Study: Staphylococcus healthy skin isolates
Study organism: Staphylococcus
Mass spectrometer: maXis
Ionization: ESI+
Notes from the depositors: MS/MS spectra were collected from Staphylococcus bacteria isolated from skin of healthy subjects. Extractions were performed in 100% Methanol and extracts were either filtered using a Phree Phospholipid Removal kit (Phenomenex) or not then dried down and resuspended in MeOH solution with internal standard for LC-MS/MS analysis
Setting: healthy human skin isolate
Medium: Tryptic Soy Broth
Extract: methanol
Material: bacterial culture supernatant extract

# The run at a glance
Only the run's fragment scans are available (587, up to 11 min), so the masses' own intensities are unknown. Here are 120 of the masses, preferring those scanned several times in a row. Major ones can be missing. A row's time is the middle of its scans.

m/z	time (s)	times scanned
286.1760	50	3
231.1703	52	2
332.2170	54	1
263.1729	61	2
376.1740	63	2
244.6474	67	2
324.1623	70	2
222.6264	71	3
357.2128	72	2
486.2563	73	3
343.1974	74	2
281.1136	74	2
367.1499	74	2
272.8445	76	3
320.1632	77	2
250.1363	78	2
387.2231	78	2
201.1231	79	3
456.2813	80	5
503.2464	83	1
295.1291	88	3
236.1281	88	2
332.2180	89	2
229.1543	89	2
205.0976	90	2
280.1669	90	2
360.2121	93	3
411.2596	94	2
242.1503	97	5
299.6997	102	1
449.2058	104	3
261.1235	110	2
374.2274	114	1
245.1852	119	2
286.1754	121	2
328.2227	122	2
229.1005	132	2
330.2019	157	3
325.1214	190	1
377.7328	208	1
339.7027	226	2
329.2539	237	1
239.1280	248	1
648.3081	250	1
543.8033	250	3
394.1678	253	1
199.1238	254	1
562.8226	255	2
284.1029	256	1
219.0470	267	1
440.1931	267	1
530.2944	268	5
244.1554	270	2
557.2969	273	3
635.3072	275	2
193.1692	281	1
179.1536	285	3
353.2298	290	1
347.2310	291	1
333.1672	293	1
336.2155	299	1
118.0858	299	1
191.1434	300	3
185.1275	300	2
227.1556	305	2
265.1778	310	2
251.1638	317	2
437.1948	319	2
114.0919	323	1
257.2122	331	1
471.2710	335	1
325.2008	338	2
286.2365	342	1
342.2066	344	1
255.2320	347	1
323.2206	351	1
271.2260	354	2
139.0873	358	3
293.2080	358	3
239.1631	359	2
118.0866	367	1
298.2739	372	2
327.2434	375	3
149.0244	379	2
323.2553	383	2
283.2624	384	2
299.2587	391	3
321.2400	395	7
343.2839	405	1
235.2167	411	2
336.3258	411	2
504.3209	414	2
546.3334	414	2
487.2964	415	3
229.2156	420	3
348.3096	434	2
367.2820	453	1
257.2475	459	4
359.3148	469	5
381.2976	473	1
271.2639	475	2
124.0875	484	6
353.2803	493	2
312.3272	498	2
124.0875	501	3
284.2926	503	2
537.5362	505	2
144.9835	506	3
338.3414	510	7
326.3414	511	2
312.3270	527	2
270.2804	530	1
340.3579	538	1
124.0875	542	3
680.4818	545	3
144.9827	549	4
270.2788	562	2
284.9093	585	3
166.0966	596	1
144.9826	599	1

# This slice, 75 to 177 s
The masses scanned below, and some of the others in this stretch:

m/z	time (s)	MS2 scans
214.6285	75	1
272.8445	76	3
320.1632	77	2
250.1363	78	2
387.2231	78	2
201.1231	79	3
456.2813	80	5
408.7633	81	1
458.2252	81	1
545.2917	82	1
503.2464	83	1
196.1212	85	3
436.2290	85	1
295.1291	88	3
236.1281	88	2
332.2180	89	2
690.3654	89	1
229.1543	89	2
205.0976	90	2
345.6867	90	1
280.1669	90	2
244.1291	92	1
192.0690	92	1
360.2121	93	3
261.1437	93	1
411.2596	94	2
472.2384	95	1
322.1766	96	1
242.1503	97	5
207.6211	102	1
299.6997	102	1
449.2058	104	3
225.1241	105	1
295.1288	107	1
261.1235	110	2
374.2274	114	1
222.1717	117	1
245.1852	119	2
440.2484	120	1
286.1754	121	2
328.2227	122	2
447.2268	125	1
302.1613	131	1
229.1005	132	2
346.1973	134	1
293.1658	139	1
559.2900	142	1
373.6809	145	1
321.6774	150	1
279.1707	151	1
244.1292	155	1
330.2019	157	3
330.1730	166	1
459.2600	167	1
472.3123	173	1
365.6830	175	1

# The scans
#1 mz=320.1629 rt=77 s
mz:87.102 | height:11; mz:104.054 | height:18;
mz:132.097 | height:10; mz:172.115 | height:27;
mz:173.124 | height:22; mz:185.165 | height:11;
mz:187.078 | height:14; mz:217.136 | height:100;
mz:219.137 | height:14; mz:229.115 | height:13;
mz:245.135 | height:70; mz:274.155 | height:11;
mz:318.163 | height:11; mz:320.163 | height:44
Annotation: Tentative composition C13H26N3O4S+. Estimated probability 0.58.
Structure candidates for C13H25N3O4S [M+H]+, most likely first:
  Met-Leu-Gly, CSCCC(N)C(=O)NC(CC(C)C)C(=O)NCC(=O)O: 38%
  Met-Ile-Gly, CCC(C)C(NC(=O)C(N)CCSC)C(=O)NCC(=O)O: 4%
  something else: 58%
Assigned peaks:
  320.163 C13H26N3O4S+ precursor
  217.136 C10H21N2OS+ (loss of C3H5NO3)
  187.078 C9H15O2S+ (loss of C4H11N3O2)
  185.165 C10H21N2O+ (loss of C3H5NO3S)
  172.115 C9H18NS+ (loss of C4H8N2O4)
  104.054 C4H10NS+

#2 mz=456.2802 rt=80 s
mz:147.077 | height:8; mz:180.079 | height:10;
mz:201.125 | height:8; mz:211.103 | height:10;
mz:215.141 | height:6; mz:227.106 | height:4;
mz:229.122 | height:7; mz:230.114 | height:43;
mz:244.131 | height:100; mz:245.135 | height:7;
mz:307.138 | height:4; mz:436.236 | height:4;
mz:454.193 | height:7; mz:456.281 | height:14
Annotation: Tentative composition C21H38N5O6+. Estimated probability 0.58.
Assigned peaks:
  456.281 C21H38N5O6+ precursor
  230.114 C9H16N3O4+
  229.122 C15H17O2+
  215.141 C15H19O+
  211.103 C5H15N4O5+
  180.079 C13H10N+
  147.077 C5H11N2O3+

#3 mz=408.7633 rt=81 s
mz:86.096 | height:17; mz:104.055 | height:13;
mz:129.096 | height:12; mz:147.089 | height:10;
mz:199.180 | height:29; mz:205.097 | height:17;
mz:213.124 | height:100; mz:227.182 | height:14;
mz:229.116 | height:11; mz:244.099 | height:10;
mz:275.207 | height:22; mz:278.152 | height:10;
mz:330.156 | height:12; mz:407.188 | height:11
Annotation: Small ions: 86.096 C5H12N+.

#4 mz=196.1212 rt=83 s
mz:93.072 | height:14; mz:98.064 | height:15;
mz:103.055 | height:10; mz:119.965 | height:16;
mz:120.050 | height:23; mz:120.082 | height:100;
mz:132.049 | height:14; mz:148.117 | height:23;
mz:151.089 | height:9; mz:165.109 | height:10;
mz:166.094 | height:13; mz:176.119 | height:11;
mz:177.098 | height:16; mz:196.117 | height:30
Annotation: Neutral losses: CH4S to 148.117.

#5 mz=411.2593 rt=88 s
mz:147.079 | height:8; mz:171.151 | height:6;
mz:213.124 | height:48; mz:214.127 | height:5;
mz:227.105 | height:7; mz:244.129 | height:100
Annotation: [M+H]+ of C20H34N4O5; probably CC(C)C(N)C(=O)NC(C(=O)N1CCCC1C(=O)N1CCCC1C(=O)O)C(C)C or a near isomer. Estimated probability 0.73. Likely class: Polypeptides.
Assigned peaks:
  244.129 C10H18N3O4+ (loss of C10H17NO)
  213.124 C10H17N2O3+ (loss of C10H18N2O2)
  171.151 C9H19N2O+
  147.079 C10H11O+

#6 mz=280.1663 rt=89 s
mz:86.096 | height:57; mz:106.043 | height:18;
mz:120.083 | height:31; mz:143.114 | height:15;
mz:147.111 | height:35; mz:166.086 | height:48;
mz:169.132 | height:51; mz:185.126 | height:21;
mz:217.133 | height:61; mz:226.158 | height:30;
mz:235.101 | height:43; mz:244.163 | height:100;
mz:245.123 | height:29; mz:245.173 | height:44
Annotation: Small ions: 147.111 C6H15N2O2+, 86.096 C5H12N+.

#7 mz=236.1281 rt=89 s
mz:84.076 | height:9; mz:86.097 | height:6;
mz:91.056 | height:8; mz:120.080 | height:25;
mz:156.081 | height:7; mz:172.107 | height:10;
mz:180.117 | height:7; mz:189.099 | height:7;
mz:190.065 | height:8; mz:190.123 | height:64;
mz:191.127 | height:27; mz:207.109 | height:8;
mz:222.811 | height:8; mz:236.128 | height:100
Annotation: C13H18NO3+; most likely C13H17NO3 as [M+H]+. No structure assigned. Estimated probability 0.83.
Structure candidates for C13H17NO3 [M+H]+, most likely first:
  O=C(C(O)c1ccccc1)N1CCCC1CO: 7%
  2-(4-oxobutylamino)-3-phenylpropanoic acid, O=CCCCNC(Cc1ccccc1)C(=O)O: 4%
  something else: 89%
Assigned peaks:
  236.128 C13H18NO3+ precursor
  190.123 C12H16NO+ (loss of CH2O2)
  156.081 C11H10N+
  120.080 C8H10N+ (loss of C5H8O3)
  91.056 C7H7+ (loss of C6H11NO3)
  86.097 C5H12N+ (loss of C8H6O3)

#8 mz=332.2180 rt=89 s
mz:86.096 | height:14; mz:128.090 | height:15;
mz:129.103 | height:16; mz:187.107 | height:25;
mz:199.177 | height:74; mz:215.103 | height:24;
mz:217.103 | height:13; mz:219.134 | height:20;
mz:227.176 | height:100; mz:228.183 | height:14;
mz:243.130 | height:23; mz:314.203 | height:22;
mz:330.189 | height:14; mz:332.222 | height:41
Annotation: Tentative composition C15H30N3O5+. Estimated probability 0.58.
Structure candidates for C15H29N3O5 [M+H]+, most likely first:
  Leu-Leu-Ser, CC(C)CC(N)C(=O)NC(CC(C)C)C(=O)NC(CO)C(=O)O: 11%
  Ile-Ile-Ser, CCC(C)C(N)C(=O)NC(C(=O)NC(CO)C(=O)O)C(C)CC: 7%
  Ile-Leu-Ser, CCC(C)C(N)C(=O)NC(CC(C)C)C(=O)NC(CO)C(=O)O: 7%
  Leu-Ile-Ser, CCC(C)C(NC(=O)C(N)CC(C)C)C(=O)NC(CO)C(=O)O: 6%
  Ile-Ser-Ile, CCC(C)C(N)C(=O)NC(CO)C(=O)NC(C(=O)O)C(C)CC: 3%
  something else: 66%
Assigned peaks:
  314.203 C15H28N3O4+ (loss of H2O)
  227.176 C12H23N2O2+ (loss of C3H7NO3)
  219.134 C9H19N2O4+ (loss of C6H11NO)
  215.103 C9H15N2O4+ (loss of C6H15NO)
  187.107 C8H15N2O3+ (loss of C7H15NO2)
  129.103 C6H13N2O+
  86.096 C5H12N+

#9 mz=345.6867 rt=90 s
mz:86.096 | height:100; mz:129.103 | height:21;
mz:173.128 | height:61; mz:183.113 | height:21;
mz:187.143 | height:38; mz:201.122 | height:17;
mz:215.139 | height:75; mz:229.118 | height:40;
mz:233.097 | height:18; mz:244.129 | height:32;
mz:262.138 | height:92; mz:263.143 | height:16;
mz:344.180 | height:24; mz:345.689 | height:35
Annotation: Small ions: 86.096 C5H12N+.

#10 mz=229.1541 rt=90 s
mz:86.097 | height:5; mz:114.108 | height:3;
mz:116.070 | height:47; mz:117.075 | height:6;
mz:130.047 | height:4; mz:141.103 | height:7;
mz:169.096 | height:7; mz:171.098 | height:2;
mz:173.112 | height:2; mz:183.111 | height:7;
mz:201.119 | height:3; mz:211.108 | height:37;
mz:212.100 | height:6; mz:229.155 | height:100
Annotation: Tentative composition C11H21N2O3+. Estimated probability 0.69. Likely class: Carboxylic acids and derivatives.
Structure candidates for C11H20N2O3 [M+H]+, most likely first:
  H-Ile-Pro-OH, CCC(C)C(N)C(=O)N1CCCC1C(=O)O: 12%
  Leucylproline, CC(C)CC(N)C(=O)N1CCCC1C(=O)O: 11%
  something else: 77%
Assigned peaks:
  229.155 C11H21N2O3+ precursor
  183.111 C9H15N2O2+ (loss of C2H6O)
  169.096 C8H13N2O2+ (loss of C3H8O)
  141.103 C7H13N2O+ (loss of C4H8O2)
  116.070 C5H10NO2+ (loss of C6H11NO)
  86.097 C5H12N+ (loss of C6H9NO3)

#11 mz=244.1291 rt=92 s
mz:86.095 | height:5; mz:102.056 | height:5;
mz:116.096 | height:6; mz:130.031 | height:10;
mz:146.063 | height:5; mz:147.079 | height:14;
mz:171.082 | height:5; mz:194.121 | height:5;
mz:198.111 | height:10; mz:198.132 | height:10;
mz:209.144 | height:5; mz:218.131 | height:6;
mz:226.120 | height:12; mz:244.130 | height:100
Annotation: Neutral losses: H2O to 226.120. Small ions: 102.056 C4H8NO2+, 86.095 C5H12N+.

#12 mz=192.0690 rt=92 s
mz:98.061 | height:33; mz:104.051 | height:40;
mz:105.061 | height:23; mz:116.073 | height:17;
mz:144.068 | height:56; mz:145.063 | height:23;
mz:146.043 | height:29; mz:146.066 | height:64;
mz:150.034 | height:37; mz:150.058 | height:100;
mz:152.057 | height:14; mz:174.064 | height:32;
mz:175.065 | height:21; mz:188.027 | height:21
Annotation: Composition C7H14NO3S+; not identified further. This scan alone may not settle the call.

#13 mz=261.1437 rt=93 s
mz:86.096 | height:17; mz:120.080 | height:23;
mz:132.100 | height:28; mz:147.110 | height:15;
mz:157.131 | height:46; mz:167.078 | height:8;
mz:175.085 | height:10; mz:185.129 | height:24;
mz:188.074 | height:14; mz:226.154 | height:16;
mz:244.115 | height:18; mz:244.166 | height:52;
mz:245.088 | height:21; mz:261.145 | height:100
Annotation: Composition C11H21N2O5+; not identified further. This scan alone may not settle the call.

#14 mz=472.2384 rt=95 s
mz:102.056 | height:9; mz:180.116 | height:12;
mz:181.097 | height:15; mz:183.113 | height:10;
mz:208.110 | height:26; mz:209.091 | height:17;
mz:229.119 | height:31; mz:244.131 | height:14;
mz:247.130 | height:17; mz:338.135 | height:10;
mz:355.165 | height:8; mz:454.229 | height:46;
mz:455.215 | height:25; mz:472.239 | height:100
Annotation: C20H34N5O8+; most likely C20H33N5O8 as [M+H]+. No structure assigned. Estimated probability 0.77.
Assigned peaks:
  472.239 C20H34N5O8+ precursor
  455.215 C20H31N4O8+ (loss of NH3)
  454.229 C20H32N5O7+ (loss of H2O)
  338.135 C15H20N3O6+ (loss of C5H14N2O2)
  229.119 C10H17N2O4+
  209.091 C10H13N2O3+
  183.113 C9H15N2O2+
  181.097 C9H13N2O2+
  102.056 C4H8NO2+

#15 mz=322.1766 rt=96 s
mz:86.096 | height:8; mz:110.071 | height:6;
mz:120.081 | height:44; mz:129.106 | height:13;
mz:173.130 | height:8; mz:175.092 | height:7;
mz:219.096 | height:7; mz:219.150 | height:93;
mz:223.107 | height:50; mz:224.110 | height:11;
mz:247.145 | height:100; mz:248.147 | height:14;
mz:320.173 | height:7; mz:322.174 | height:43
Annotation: [M+H]+ of C16H23N3O4; probably Val-Phe-Gly, CC(C)C(N)C(=O)NC(Cc1ccccc1)C(=O)NCC(=O)O or a near isomer. Estimated probability 0.73. Likely class: Polypeptides.
Assigned peaks:
  247.145 C14H19N2O2+ (loss of C2H5NO2)
  223.107 C11H15N2O3+ (loss of C5H9NO)
  219.150 C13H19N2O+ (loss of C3H5NO3)
  173.130 C13H17+ (loss of C3H7N3O4)
  120.081 C8H10N+
  110.071 C5H8N3+
  86.096 C5H12N+

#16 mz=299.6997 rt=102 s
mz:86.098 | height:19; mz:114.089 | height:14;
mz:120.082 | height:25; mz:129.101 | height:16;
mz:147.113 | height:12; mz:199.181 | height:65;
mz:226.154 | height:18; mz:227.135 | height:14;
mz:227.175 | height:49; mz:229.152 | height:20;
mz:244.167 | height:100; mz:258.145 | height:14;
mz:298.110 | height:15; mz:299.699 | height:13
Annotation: Not annotated.

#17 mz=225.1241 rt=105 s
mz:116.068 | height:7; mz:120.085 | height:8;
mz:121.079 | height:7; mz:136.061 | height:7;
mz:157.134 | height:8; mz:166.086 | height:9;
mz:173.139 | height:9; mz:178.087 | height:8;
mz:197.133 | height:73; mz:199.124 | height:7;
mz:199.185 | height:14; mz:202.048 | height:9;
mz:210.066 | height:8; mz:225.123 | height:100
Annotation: Tentative composition C11H17N2O3+. This scan alone may not settle the call.

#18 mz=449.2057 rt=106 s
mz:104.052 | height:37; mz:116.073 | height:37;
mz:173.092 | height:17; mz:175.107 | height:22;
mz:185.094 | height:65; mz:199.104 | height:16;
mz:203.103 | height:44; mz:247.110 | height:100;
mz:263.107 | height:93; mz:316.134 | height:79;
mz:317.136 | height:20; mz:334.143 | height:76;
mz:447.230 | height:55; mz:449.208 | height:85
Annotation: Tentatively CSCCC(NC(=O)C(NC(=O)C(N)C(C)O)C(C)O)C(=O)N1CCCC1C(=O)O or a related isomer (C18H32N4O7S, [M+H]+). Estimated probability 0.51. Likely class: Carboxylic acids and derivatives.
Structure candidates for C18H32N4O7S [M+H]+, most likely first:
  CSCCC(NC(=O)C(NC(=O)C(N)C(C)O)C(C)O)C(=O)N1CCCC1C(=O)O: 38%
  something else: 62%
Assigned peaks:
  449.208 C18H33N4O7S+ precursor
  316.134 C13H22N3O4S+ (loss of C5H11NO3)
  247.110 C10H19N2O3S+
  203.103 C8H15N2O4+
  199.104 C4H15N4O5+
  175.107 C7H15N2O3+
  173.092 C7H13N2O3+
  104.052 C4H10NS+

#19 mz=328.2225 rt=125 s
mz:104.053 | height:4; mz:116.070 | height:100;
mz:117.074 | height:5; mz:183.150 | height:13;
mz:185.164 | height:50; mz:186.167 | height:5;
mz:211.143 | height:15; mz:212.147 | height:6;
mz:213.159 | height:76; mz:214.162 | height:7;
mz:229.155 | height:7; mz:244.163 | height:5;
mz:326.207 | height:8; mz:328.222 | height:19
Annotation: C16H30N3O4+; most likely C16H29N3O4 as [M+H]+. No structure assigned. Estimated probability 0.97. Likely class: Carboxylic acids and derivatives.
Structure candidates for C16H29N3O4 [M+H]+, most likely first:
  Val-Leu-Pro, CC(C)CC(NC(=O)C(N)C(C)C)C(=O)N1CCCC1C(=O)O: 29%
  Val-Ile-Pro, CCC(C)C(NC(=O)C(N)C(C)C)C(=O)N1CCCC1C(=O)O: 14%
  Ile-Val-Pro, CCC(C)C(N)C(=O)NC(C(=O)N1CCCC1C(=O)O)C(C)C: 6%
  Leu-Val-Pro, CC(C)CC(N)C(=O)NC(C(=O)N1CCCC1C(=O)O)C(C)C: 5%
  something else: 46%
Assigned peaks:
  328.222 C16H30N3O4+ precursor
  244.163 C11H22N3O3+ (loss of C5H8O)
  229.155 C11H21N2O3+ (loss of C5H9NO)
  213.159 C11H21N2O2+ (loss of C5H9NO2)
  211.143 C11H19N2O2+ (loss of C5H11NO2)
  185.164 C10H21N2O+ (loss of C6H9NO3)
  183.150 C10H19N2O+ (loss of C6H11NO3)
  116.070 C5H10NO2+

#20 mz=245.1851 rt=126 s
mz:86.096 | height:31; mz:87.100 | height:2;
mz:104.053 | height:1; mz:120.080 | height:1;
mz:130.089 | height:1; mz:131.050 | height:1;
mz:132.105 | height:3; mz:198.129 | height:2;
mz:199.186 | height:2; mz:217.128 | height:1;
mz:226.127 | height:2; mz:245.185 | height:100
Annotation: C12H25N2O3+; most likely C12H24N2O3 as [M+H]+. No structure assigned. Estimated probability 0.84. Likely class: Carboxylic acids and derivatives. This scan alone may not settle the call.
Structure candidates for C12H24N2O3 [M+H]+, most likely first:
  Leucylleucine, CC(C)CC(N)C(=O)NC(CC(C)C)C(=O)O: 10%
  H-Leu-Ile-OH, CCC(C)C(NC(=O)C(N)CC(C)C)C(=O)O: 7%
  2-(2-aminohexanoylamino)-4-methylpentanoic acid, CCCCC(N)C(=O)NC(CC(C)C)C(=O)O: 3%
  something else: 80%
Assigned peaks:
  245.185 C12H25N2O3+ precursor
  120.080 C8H10N+
  86.096 C5H12N+ (loss of C7H13NO3)

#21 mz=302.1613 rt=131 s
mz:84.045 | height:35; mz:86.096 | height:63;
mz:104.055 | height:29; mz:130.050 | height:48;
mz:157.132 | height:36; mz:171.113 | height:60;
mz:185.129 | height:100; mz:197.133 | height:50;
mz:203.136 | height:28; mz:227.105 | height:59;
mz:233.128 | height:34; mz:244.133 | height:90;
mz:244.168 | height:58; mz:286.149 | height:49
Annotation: Small ions: 86.096 C5H12N+, 84.045 C4H6NO+.

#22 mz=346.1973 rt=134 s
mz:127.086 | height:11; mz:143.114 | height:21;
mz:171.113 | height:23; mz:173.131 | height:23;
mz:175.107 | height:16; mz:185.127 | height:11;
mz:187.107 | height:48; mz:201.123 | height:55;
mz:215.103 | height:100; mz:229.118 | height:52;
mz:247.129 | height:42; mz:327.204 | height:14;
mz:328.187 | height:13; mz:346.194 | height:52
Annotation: Tentative composition C15H28N3O6+. Estimated probability 0.61.
Structure candidates for C15H27N3O6 [M+H]+, most likely first:
  Leu-Asp-Val, CC(C)CC(N)C(=O)NC(CC(=O)O)C(=O)NC(C(=O)O)C(C)C: 21%
  Val-Asp-Leu, CC(C)CC(NC(=O)C(CC(=O)O)NC(=O)C(N)C(C)C)C(=O)O: 11%
  Val-Asp-Ile, CCC(C)C(NC(=O)C(CC(=O)O)NC(=O)C(N)C(C)C)C(=O)O: 9%
  something else: 59%
Assigned peaks:
  346.194 C15H28N3O6+ precursor
  328.187 C15H26N3O5+ (loss of H2O)
  247.129 C10H19N2O5+ (loss of C5H9NO)
  229.118 C10H17N2O4+ (loss of C5H11NO2)
  215.103 C9H15N2O4+ (loss of C6H13NO2)
  201.123 C9H17N2O3+ (loss of C6H11NO3)
  187.107 C8H15N2O3+ (loss of C7H13NO3)
  185.127 C9H17N2O2+ (loss of C6H11NO4)
  175.107 C7H15N2O3+ (loss of C8H13NO3)
  173.131 C13H17+
  171.113 C8H15N2O2+ (loss of C7H13NO4)
  127.086 C6H11N2O+

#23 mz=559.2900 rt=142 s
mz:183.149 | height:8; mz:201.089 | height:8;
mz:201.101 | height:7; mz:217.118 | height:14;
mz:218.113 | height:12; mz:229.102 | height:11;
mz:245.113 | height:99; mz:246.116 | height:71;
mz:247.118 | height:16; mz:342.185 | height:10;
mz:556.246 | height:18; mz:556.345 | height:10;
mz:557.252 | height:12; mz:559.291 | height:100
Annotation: Tentative composition C24H43N6O7S+. Estimated probability 0.51.
Structure candidates for C24H42N6O7S [M+H]+, most likely first:
  CCC(C)C(NC(=O)C1CCCN1C(=O)C(N)CCSC)C(=O)NC(CCC(N)=O)C(=O)NC(C)C(=O)O: 12%
  CSCCC(N)C(=O)N1CCCC1C(=O)NC(CC(C)C)C(=O)NC(CCC(N)=O)C(=O)NC(C)C(=O)O (in silico): 5%
  something else: 83%
Assigned peaks:
  559.291 C24H43N6O7S+ precursor
  246.116 C11H20NO3S+
  218.113 C8H16N3O4+
  201.101 C12H13N2O+
  183.149 C10H19N2O+

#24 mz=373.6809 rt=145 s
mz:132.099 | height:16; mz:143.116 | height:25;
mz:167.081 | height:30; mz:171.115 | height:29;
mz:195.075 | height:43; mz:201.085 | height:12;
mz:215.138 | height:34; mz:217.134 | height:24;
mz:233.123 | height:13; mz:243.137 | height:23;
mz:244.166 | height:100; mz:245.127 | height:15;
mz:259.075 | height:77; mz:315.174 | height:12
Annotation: No confident match or formula.

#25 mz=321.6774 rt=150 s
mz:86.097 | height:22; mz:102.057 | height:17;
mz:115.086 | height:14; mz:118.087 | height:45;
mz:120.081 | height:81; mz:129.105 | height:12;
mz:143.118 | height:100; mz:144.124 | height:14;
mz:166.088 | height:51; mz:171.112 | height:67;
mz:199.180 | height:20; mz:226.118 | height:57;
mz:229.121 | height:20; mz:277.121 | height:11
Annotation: Small ions: 118.087 C5H12NO2+, 115.086 C5H11N2O+, 86.097 C5H12N+.

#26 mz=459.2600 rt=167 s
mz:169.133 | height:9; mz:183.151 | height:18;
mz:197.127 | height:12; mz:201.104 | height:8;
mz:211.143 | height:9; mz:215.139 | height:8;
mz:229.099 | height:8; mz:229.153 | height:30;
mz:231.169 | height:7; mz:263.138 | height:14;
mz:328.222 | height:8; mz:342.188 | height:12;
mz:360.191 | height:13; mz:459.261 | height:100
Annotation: Tentative composition C21H39N4O5S+. Estimated probability 0.56.
Assigned peaks:
  459.261 C21H39N4O5S+ precursor
  360.191 C16H30N3O4S+ (loss of C5H9NO)
  328.222 C16H30N3O4+ (loss of C5H9NOS)
  263.138 C14H19N2O3+
  231.169 C11H23N2O3+
  229.153 C11H21N2O3+
  215.139 C10H19N2O3+
  211.143 C11H19N2O2+
  197.127 C10H17N2O2+
  183.151 C10H19N2O+
  169.133 C9H17N2O+

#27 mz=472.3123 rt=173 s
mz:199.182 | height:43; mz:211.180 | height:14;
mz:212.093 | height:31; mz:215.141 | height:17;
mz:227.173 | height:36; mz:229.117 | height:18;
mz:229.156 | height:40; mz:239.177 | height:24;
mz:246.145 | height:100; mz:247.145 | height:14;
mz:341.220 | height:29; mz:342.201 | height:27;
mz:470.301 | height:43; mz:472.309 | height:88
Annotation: Tentative composition C22H42N5O6+. Estimated probability 0.57.
Assigned peaks:
  472.309 C22H42N5O6+ precursor
  342.201 C16H28N3O5+ (loss of C6H14N2O)
  246.145 C10H20N3O4+
  229.117 C10H17N2O4+
  227.173 C12H23N2O2+
  211.180 C12H23N2O+
  199.182 C11H23N2O+

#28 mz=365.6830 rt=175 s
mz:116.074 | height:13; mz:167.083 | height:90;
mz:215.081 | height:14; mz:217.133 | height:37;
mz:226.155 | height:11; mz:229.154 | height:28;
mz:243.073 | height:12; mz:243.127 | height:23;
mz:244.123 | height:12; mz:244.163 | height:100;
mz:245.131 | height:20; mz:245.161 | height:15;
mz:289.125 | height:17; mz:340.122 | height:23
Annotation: Unassigned.

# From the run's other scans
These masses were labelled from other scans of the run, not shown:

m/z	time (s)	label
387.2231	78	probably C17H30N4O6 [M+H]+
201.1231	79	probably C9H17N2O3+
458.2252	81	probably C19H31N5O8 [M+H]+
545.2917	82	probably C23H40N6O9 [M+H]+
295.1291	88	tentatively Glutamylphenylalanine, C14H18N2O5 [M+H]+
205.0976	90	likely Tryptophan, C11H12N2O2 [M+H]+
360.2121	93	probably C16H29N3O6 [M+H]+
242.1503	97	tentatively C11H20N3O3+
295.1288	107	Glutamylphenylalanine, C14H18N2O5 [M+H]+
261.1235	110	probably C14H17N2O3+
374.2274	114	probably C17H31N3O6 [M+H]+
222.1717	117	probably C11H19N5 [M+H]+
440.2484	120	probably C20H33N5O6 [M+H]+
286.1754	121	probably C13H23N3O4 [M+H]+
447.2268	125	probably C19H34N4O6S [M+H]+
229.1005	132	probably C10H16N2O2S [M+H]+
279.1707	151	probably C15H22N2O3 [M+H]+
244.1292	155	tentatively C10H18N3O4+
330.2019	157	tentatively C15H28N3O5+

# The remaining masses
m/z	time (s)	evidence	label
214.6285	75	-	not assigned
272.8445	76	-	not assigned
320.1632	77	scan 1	tentatively C13H26N3O4S+
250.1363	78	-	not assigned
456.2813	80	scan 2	tentatively C21H38N5O6+
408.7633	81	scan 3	not assigned
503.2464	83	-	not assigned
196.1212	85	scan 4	not assigned
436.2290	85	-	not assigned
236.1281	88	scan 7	probably C13H17NO3 [M+H]+
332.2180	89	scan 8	tentatively C15H30N3O5+
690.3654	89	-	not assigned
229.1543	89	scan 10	tentatively C11H21N2O3+
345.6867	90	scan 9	not assigned
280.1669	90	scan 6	not assigned
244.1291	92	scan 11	not assigned
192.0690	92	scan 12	probably C7H14NO3S+
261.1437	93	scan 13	probably C11H21N2O5+
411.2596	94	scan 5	likely CC(C)C(N)C(=O)NC(C(=O)N1CCCC1C(=O)N1CCCC1C(=O)O)C(C)C or an isomer, C20H34N4O5 [M+H]+
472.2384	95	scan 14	probably C20H33N5O8 [M+H]+
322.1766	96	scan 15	likely Val-Phe-Gly or an isomer, C16H23N3O4 [M+H]+
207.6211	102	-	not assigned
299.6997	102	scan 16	not assigned
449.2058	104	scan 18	tentatively CSCCC(NC(=O)C(NC(=O)C(N)C(C)O)C(C)O)C(=O)N1CCCC1C(=O)O or an isomer, C18H32N4O7S [M+H]+
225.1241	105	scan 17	tentatively C11H17N2O3+
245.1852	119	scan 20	probably C12H24N2O3 [M+H]+
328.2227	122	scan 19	probably C16H29N3O4 [M+H]+
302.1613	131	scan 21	not assigned
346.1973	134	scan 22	tentatively C15H28N3O6+
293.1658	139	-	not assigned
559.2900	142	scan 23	tentatively C24H43N6O7S+
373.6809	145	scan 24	not assigned
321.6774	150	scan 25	not assigned
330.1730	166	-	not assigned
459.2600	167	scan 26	tentatively C21H39N4O5S+
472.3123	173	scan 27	tentatively C22H42N5O6+
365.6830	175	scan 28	not assigned